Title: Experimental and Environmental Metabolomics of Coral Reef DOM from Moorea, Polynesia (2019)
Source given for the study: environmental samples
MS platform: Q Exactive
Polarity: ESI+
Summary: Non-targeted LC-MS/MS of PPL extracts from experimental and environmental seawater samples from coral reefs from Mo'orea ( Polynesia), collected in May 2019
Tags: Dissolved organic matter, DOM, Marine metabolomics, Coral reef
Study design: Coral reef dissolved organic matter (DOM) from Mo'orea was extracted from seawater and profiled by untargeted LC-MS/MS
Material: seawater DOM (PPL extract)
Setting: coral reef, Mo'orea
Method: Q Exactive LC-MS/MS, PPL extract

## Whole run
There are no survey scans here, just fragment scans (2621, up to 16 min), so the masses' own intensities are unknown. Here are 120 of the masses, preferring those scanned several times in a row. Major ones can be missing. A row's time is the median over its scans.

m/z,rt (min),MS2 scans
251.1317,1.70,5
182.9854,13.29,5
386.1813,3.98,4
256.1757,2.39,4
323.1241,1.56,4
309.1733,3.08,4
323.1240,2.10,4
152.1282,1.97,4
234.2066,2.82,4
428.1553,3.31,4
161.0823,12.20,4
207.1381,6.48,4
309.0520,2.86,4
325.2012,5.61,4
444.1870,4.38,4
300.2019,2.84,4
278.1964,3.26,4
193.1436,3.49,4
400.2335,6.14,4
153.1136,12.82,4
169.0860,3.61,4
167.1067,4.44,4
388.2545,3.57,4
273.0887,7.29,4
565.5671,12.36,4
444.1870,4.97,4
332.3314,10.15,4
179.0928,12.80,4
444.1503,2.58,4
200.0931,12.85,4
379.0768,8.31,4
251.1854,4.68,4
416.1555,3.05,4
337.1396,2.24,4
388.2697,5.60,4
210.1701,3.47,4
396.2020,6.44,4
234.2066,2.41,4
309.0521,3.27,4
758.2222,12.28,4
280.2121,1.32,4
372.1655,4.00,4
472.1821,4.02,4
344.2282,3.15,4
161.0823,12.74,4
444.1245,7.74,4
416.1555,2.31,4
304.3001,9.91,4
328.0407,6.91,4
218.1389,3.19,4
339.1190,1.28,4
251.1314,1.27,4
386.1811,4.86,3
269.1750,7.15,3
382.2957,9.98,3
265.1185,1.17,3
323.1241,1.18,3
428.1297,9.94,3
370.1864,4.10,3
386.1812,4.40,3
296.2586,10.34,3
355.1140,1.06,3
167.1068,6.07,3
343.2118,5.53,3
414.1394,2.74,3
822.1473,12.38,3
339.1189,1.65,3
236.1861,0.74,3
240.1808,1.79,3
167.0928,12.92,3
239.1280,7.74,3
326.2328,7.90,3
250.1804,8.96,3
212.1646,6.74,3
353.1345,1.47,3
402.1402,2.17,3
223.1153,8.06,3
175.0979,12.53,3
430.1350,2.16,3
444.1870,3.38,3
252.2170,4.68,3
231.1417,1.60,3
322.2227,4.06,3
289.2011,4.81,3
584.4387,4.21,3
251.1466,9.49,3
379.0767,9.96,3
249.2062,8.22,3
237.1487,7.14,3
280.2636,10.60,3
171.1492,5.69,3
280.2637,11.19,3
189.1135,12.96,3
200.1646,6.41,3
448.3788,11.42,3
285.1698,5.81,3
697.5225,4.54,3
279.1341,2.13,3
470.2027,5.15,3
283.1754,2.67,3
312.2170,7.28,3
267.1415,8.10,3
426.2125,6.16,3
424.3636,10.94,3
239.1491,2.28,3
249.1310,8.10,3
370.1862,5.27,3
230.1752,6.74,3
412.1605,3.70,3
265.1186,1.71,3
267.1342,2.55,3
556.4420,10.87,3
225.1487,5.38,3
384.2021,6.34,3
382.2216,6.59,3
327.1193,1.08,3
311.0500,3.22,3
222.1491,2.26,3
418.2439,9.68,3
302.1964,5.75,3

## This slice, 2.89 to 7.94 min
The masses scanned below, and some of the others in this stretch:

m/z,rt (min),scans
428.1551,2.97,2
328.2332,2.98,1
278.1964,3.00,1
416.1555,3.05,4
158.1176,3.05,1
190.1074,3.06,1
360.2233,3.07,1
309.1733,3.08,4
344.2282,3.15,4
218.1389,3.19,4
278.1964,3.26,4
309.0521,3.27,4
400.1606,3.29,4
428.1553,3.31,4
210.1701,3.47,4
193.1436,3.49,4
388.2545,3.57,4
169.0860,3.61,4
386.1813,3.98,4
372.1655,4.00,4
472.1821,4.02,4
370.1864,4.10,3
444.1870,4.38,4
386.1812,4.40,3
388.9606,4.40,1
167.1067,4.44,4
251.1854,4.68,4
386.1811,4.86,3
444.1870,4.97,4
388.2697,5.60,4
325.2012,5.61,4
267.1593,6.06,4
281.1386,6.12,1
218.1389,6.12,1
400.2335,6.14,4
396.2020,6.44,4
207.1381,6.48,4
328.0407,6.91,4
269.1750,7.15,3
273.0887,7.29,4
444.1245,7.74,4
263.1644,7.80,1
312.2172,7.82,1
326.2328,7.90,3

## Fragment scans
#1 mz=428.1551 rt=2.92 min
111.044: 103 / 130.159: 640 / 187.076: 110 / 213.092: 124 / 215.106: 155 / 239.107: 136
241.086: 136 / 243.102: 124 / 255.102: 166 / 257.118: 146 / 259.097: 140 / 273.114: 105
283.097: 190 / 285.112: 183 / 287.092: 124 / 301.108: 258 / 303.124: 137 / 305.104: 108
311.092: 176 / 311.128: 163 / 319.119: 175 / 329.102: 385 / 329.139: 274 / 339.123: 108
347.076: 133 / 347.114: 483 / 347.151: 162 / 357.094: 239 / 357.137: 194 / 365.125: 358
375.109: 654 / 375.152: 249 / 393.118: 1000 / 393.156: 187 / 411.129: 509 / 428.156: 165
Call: Composition C19H26NO10+; not identified further. Another ion of the same compound would help confirm this. (p = 0.93).
Peak assignments: 428.156: C19H26NO10+ precursor; 411.129: C19H23O10+ loss of NH3; 393.118: C19H21O9+ loss of H2O + NH3; 375.152: C16H25NO9+•; 375.109: C19H19O8+ loss of 2 H2O + NH3; 347.114: C18H19O7+; 347.076: C17H15O8+; 329.102: C18H17O6+; 311.092: C18H15O5+; 301.108: C17H17O5+; 287.092: C16H15O5+; 285.112: C17H17O4+; 283.097: C17H15O4+; 259.097: C15H15O4+; 257.118: C16H17O3+; 255.102: C16H15O3+; 243.102: C15H15O3+; 239.107: C16H15O2+; 215.106: C14H15O2+; 213.092: C14H13O2+; 187.076: C12H11O2+; 130.159: C8H20N+; 111.044: C6H7O2+

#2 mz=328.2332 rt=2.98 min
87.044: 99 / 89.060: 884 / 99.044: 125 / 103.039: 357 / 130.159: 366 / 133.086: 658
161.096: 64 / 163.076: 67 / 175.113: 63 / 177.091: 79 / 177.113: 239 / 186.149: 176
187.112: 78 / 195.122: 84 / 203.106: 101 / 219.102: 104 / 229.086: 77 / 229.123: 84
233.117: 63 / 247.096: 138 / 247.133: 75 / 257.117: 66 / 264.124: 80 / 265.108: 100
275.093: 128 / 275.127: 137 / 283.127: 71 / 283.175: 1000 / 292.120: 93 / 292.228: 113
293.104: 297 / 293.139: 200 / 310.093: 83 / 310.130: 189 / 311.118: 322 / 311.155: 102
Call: Composition C14H34NO7+; not identified further. (p = 0.95). Likely class: Organooxygen compounds.
Peak assignments: 283.175: C12H27O7+ loss of C2H7N; 195.122: C8H19O5+; 177.113: C8H17O4+; 177.091: C11H13O2+; 175.113: C12H15O+; 163.076: C10H11O2+; 161.096: C11H13O+; 133.086: C6H13O3+; 103.039: C4H7O3+; 99.044: C5H7O2+; 89.060: C4H9O2+; 87.044: C4H7O2+

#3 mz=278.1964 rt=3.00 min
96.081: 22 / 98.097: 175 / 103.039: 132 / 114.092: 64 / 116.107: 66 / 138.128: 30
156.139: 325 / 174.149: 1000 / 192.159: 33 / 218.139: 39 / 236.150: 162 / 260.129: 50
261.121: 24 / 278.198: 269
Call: Composition C13H28NO5+; not identified further. (p = 0.97). Likely class: Carboxylic acids and derivatives.
Peak assignments: 278.198: C13H28NO5+ precursor; 236.150: C10H22NO5+ loss of C3H6; 174.149: C9H20NO2+; 156.139: C9H18NO+; 116.107: C6H14NO+; 114.092: C6H12NO+; 103.039: C4H7O3+; 98.097: C6H12N+

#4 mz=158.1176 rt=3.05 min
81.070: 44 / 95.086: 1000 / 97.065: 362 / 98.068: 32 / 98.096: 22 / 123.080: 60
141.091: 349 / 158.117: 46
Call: Composition C8H16NO2+; not identified further. (p = 1.00).
Peak assignments: 158.117: C8H16NO2+ precursor; 141.091: C8H13O2+ loss of NH3; 123.080: C8H11O+ loss of H2O + NH3; 97.065: C6H9O+ loss of C2H7NO; 95.086: C7H11+ loss of CH5NO2; 81.070: C6H9+ loss of C2H7NO2

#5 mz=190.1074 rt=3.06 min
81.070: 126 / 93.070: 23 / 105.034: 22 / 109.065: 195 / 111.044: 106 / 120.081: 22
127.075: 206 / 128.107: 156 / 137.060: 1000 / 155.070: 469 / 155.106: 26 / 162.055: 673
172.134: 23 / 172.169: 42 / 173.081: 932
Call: C8H16NO4+; most likely C8H12O4 as [M+NH4]+. No structure assigned. (p = 0.97).
Peak assignments: 173.081: C8H13O4+ loss of NH3; 155.070: C8H11O3+ loss of H2O + NH3; 137.060: C8H9O2+ loss of 2 H2O + NH3; 127.075: C7H11O2+ loss of CH5NO2; 111.044: C6H7O2+; 109.065: C7H9O+; 81.070: C6H9+

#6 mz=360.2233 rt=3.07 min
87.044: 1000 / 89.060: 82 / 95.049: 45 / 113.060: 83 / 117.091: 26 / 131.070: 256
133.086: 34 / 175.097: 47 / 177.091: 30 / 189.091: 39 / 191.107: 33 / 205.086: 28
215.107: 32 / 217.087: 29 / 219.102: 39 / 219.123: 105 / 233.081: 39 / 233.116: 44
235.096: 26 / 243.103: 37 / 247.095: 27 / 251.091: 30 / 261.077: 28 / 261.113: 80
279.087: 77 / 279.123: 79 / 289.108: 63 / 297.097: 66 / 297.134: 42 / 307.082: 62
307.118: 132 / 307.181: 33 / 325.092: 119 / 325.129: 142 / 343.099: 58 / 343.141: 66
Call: Composition C14H34NO9+; not identified further. Another ion of the same compound would help confirm this. (p = 0.92).
Peak assignments: 175.097: C8H15O4+; 131.070: C6H11O3+; 113.060: C6H9O2+; 95.049: C6H7O+; 89.060: C4H9O2+; 87.044: C4H7O2+

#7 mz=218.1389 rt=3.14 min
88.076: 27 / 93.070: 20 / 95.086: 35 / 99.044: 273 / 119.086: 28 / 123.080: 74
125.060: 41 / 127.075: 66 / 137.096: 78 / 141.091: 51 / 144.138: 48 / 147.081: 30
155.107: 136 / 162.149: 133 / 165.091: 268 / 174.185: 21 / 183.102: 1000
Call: Composition C10H20NO4+; not identified further. (p = 1.00).
Peak assignments: 183.102: C10H15O3+ loss of H2O + NH3; 165.091: C10H13O2+ loss of 2 H2O + NH3; 162.149: C8H20NO2+ loss of C2O2; 155.107: C9H15O2+ loss of CH5NO2; 141.091: C8H13O2+ loss of C2H7NO2; 137.096: C9H13O+; 127.075: C7H11O2+ loss of C3H9NO2; 125.060: C7H9O2+; 123.080: C8H11O+; 99.044: C5H7O2+

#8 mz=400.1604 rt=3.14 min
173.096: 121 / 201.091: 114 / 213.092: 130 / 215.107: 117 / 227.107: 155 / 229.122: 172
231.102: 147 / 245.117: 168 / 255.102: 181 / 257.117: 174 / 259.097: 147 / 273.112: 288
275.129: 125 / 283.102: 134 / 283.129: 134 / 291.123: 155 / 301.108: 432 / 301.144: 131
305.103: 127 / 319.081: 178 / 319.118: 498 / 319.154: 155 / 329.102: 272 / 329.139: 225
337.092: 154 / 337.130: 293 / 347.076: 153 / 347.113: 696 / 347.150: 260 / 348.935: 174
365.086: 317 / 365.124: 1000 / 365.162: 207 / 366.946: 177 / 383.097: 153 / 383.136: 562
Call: C18H26NO9+; most likely C18H22O9 as [M+NH4]+. No structure assigned. (p = 0.97).
Peak assignments: 365.124: C18H21O8+ loss of H2O + NH3; 347.113: C18H19O7+ loss of 2 H2O + NH3; 337.130: C17H21O7+ loss of CH5NO2; 337.092: C16H17O8+; 329.102: C18H17O6+; 319.118: C17H19O6+; 319.081: C16H15O7+; 301.108: C17H17O5+; 291.123: C16H19O5+; 275.129: C16H19O4+; 273.112: C16H17O4+; 259.097: C15H15O4+; 257.117: C16H17O3+; 255.102: C16H15O3+; 245.117: C15H17O3+; 231.102: C14H15O3+; 229.122: C15H17O2+; 227.107: C15H15O2+; 215.107: C14H15O2+; 213.092: C14H13O2+; 201.091: C13H13O2+; 173.096: C12H13O+

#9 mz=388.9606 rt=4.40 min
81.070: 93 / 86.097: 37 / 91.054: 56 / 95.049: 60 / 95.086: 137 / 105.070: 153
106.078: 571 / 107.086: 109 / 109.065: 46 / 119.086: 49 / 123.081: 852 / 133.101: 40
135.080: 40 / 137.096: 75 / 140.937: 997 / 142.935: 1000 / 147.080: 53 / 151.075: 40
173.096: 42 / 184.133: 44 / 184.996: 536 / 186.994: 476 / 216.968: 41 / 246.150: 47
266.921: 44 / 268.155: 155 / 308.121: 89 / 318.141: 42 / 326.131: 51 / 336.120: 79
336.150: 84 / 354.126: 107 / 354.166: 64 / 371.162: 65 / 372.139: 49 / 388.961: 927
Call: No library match. No confident formula. By mass alone: 137.096 C9H13O+, 123.081 C8H11O+, 107.086 C8H11+, 105.070 C8H9+, 95.086 C7H11+, 95.049 C6H7O+, 91.054 C7H7+, 81.070 C6H9+.

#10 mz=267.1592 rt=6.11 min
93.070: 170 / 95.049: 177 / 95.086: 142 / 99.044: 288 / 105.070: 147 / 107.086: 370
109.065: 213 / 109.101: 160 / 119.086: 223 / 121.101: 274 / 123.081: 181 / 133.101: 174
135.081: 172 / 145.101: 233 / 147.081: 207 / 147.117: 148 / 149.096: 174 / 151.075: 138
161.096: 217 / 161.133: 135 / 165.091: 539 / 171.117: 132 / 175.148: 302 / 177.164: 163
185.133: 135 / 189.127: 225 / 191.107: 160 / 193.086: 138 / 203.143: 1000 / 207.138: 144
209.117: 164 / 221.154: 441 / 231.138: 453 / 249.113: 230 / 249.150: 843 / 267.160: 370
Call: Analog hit: parthenolide | C=C1C(=O)OC2C1CCC(C)=CCCC1(C)OC21 | [M+H]+ | delta +18.0106 | +H2O. 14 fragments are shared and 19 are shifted. That gives C15H23O4+. Treat the relationship as a lead only.
Peak assignments: 267.160: C15H23O4+ precursor; 231.138: C15H19O2+ loss of 2 H2O; 221.154: C14H21O2+ loss of CH2O2; 209.117: C12H17O3+ loss of C3H6O; 207.138: C13H19O2+ loss of C2H4O2; 203.143: C14H19O+ loss of CH2O2 + H2O; 193.086: C11H13O3+ loss of C4H10O; 191.107: C12H15O2+ loss of C3H8O2; 189.127: C13H17O+ loss of C2H6O3; 185.133: C14H17+; 175.148: C13H19+ loss of C2H4O4; 171.117: C13H15+; 165.091: C10H13O2+; 161.133: C12H17+; 161.096: C11H13O+; 151.075: C9H11O2+; 149.096: C10H13O+; 147.117: C11H15+; 147.081: C10H11O+; 145.101: C11H13+; 135.081: C9H11O+; 133.101: C10H13+; 123.081: C8H11O+; 121.101: C9H13+; 119.086: C9H11+; 109.101: C8H13+; 109.065: C7H9O+; 107.086: C8H11+; 105.070: C8H9+; 95.086: C7H11+; 93.070: C7H9+

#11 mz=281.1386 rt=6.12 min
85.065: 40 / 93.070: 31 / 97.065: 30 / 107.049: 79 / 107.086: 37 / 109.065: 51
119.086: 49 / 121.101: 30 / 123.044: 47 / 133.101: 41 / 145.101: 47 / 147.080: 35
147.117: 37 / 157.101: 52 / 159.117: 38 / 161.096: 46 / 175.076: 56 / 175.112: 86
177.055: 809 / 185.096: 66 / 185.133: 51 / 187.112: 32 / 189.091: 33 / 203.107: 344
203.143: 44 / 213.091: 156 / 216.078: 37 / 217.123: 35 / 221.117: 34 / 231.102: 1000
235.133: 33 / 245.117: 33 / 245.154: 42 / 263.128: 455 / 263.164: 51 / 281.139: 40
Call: Composition C15H21O5+; not identified further. (p = 1.00).
Peak assignments: 281.139: C15H21O5+ precursor; 263.128: C15H19O4+ loss of H2O; 231.102: C14H15O3+; 213.091: C14H13O2+; 203.143: C14H19O+ loss of CH2O4; 203.107: C13H15O2+ loss of C2H6O3; 185.133: C14H17+ loss of CH4O5; 185.096: C13H13O+; 177.055: C10H9O3+; 175.112: C12H15O+; 175.076: C11H11O2+; 161.096: C11H13O+; 157.101: C12H13+; 145.101: C11H13+; 133.101: C10H13+; 123.044: C7H7O2+; 119.086: C9H11+; 109.065: C7H9O+; 107.049: C7H7O+

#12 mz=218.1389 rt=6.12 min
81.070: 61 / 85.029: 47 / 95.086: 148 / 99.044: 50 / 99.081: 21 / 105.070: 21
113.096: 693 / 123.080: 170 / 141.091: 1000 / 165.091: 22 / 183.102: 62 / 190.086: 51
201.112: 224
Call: Composition C10H20NO4+; not identified further. (p = 1.00).
Peak assignments: 201.112: C10H17O4+ loss of NH3; 183.102: C10H15O3+ loss of H2O + NH3; 141.091: C8H13O2+ loss of C2H7NO2; 123.080: C8H11O+; 113.096: C7H13O+; 99.044: C5H7O2+; 95.086: C7H11+; 85.029: C4H5O2+; 81.070: C6H9+

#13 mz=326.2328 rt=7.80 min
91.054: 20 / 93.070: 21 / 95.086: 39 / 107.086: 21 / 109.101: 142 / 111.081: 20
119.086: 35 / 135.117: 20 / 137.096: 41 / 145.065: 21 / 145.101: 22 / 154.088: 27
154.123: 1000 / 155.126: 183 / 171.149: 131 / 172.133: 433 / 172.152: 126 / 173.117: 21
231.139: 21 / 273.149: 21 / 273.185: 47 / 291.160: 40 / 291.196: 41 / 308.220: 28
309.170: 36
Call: C18H32NO4+; most likely C18H31NO4 as [M+H]+. No structure assigned. (p = 0.93).
Peak assignments: 291.196: C18H27O3+ loss of H2O + NH3; 273.185: C18H25O2+ loss of 2 H2O + NH3; 172.133: C9H18NO2+; 154.123: C9H16NO+; 137.096: C9H13O+; 109.101: C8H13+

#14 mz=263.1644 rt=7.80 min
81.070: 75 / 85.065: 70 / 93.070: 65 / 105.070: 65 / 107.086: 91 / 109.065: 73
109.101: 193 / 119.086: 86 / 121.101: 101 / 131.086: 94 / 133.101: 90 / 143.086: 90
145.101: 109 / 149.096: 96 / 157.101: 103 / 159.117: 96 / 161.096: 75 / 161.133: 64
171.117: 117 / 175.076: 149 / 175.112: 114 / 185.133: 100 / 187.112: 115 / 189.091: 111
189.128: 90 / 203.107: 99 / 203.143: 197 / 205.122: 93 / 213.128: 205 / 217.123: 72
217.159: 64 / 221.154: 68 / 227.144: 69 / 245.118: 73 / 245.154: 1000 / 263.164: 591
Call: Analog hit: parthenolide | C=C1C(=O)OC2C1CCC(C)=CCCC1(C)OC21 | [M+H]+ | delta +14.0157 | +CH2. (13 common, 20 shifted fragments) Ion C16H23O3+, neutral C16H22O3. Reads as one more CH2 (methylated form or homolog). The link is tentative.
Peak assignments: 263.164: C16H23O3+ precursor; 245.154: C16H21O2+ loss of H2O; 227.144: C16H19O+ loss of 2 H2O; 217.159: C15H21O+ loss of CH2O2; 217.123: C14H17O2+ loss of C2H6O; 213.128: C15H17O+; 205.122: C13H17O2+ loss of C3H6O; 203.143: C14H19O+ loss of C2H4O2; 203.107: C13H15O2+ loss of C3H8O; 189.128: C13H17O+ loss of C3H6O2; 189.091: C12H13O2+ loss of C4H10O; 187.112: C13H15O+ loss of C3H8O2; 185.133: C14H17+ loss of C2H6O3; 175.112: C12H15O+ loss of C4H8O2; 175.076: C11H11O2+ loss of C5H12O; 171.117: C13H15+ loss of C3H8O3; 161.133: C12H17+; 161.096: C11H13O+; 159.117: C12H15+; 157.101: C12H13+; 145.101: C11H13+; 143.086: C11H11+; 133.101: C10H13+; 131.086: C10H11+; 121.101: C9H13+; 119.086: C9H11+; 109.101: C8H13+; 109.065: C7H9O+; 107.086: C8H11+; 105.070: C8H9+; 93.070: C7H9+; 81.070: C6H9+

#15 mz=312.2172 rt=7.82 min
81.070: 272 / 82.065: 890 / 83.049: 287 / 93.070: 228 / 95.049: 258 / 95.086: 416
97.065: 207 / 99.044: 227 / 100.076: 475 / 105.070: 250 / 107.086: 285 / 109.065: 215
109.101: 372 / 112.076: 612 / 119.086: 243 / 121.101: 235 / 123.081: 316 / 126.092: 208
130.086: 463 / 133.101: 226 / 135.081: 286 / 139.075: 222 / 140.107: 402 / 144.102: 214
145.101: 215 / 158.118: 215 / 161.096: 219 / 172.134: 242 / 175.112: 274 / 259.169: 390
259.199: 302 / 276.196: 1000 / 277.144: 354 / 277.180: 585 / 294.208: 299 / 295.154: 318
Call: Ion formula probably C17H30NO4+. (p = 0.84).
Peak assignments: 277.180: C17H25O3+ loss of H2O + NH3; 276.196: C17H26NO2+ loss of 2 H2O; 259.169: C17H23O2+ loss of 2 H2O + NH3; 172.134: C9H18NO2+; 161.096: C11H13O+; 158.118: C8H16NO2+; 145.101: C11H13+; 144.102: C7H14NO2+; 140.107: C8H14NO+; 139.075: C8H11O2+; 135.081: C9H11O+; 133.101: C10H13+; 130.086: C6H12NO2+; 126.092: C7H12NO+; 123.081: C8H11O+; 121.101: C9H13+; 119.086: C9H11+; 112.076: C6H10NO+; 109.101: C8H13+; 109.065: C7H9O+; 107.086: C8H11+; 105.070: C8H9+; 100.076: C5H10NO+; 99.044: C5H7O2+; 97.065: C6H9O+; 95.086: C7H11+; 95.049: C6H7O+; 93.070: C7H9+; 83.049: C5H7O+; 82.065: C5H8N+; 81.070: C6H9+

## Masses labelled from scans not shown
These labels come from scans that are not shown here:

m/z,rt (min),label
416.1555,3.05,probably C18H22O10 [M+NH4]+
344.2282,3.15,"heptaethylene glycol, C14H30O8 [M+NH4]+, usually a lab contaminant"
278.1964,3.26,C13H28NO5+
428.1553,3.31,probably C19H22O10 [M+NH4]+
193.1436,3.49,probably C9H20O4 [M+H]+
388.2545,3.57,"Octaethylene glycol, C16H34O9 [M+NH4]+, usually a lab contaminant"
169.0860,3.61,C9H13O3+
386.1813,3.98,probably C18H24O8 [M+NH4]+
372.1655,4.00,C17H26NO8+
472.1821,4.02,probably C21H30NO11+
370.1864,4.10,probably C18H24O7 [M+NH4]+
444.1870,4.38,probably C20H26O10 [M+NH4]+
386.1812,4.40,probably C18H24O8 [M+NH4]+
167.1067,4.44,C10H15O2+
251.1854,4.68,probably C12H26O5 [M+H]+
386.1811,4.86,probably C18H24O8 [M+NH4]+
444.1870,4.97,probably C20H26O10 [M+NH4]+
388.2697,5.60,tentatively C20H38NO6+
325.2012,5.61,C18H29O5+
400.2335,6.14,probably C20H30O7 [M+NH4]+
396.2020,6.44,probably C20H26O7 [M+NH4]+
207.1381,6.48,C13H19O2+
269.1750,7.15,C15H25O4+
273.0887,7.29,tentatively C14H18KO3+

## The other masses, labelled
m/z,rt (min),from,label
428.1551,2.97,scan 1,probably C19H26NO10+
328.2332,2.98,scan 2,C14H34NO7+
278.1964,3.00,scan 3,C13H28NO5+
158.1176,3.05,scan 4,C8H16NO2+
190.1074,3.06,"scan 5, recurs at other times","probably C8H12O4 [M+NH4]+ (perhaps background, or a peak's tail)"
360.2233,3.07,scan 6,probably C14H34NO9+
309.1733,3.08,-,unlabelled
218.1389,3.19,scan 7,C10H20NO4+
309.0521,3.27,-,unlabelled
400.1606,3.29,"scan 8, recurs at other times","probably C18H22O9 [M+NH4]+ (perhaps background, or a peak's tail)"
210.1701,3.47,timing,probably [M+NH4]+ of the molecule that gives 193.1436 (C9H20O4)
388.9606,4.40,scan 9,unlabelled
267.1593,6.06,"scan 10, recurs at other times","C15H23O4+ (perhaps background, or a peak's tail)"
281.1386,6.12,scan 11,C15H21O5+
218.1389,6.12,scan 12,C10H20NO4+
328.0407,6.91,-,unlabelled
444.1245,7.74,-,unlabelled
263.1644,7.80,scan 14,probably C16H22O3 [M+H]+
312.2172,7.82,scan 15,tentatively C17H30NO4+
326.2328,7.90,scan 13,probably C18H31NO4 [M+H]+

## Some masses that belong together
- At 3.49 min, 2 masses probably come from one molecule, C9H20O4: 193.1436 [M+H]+ and 210.1701 [M+NH4]+.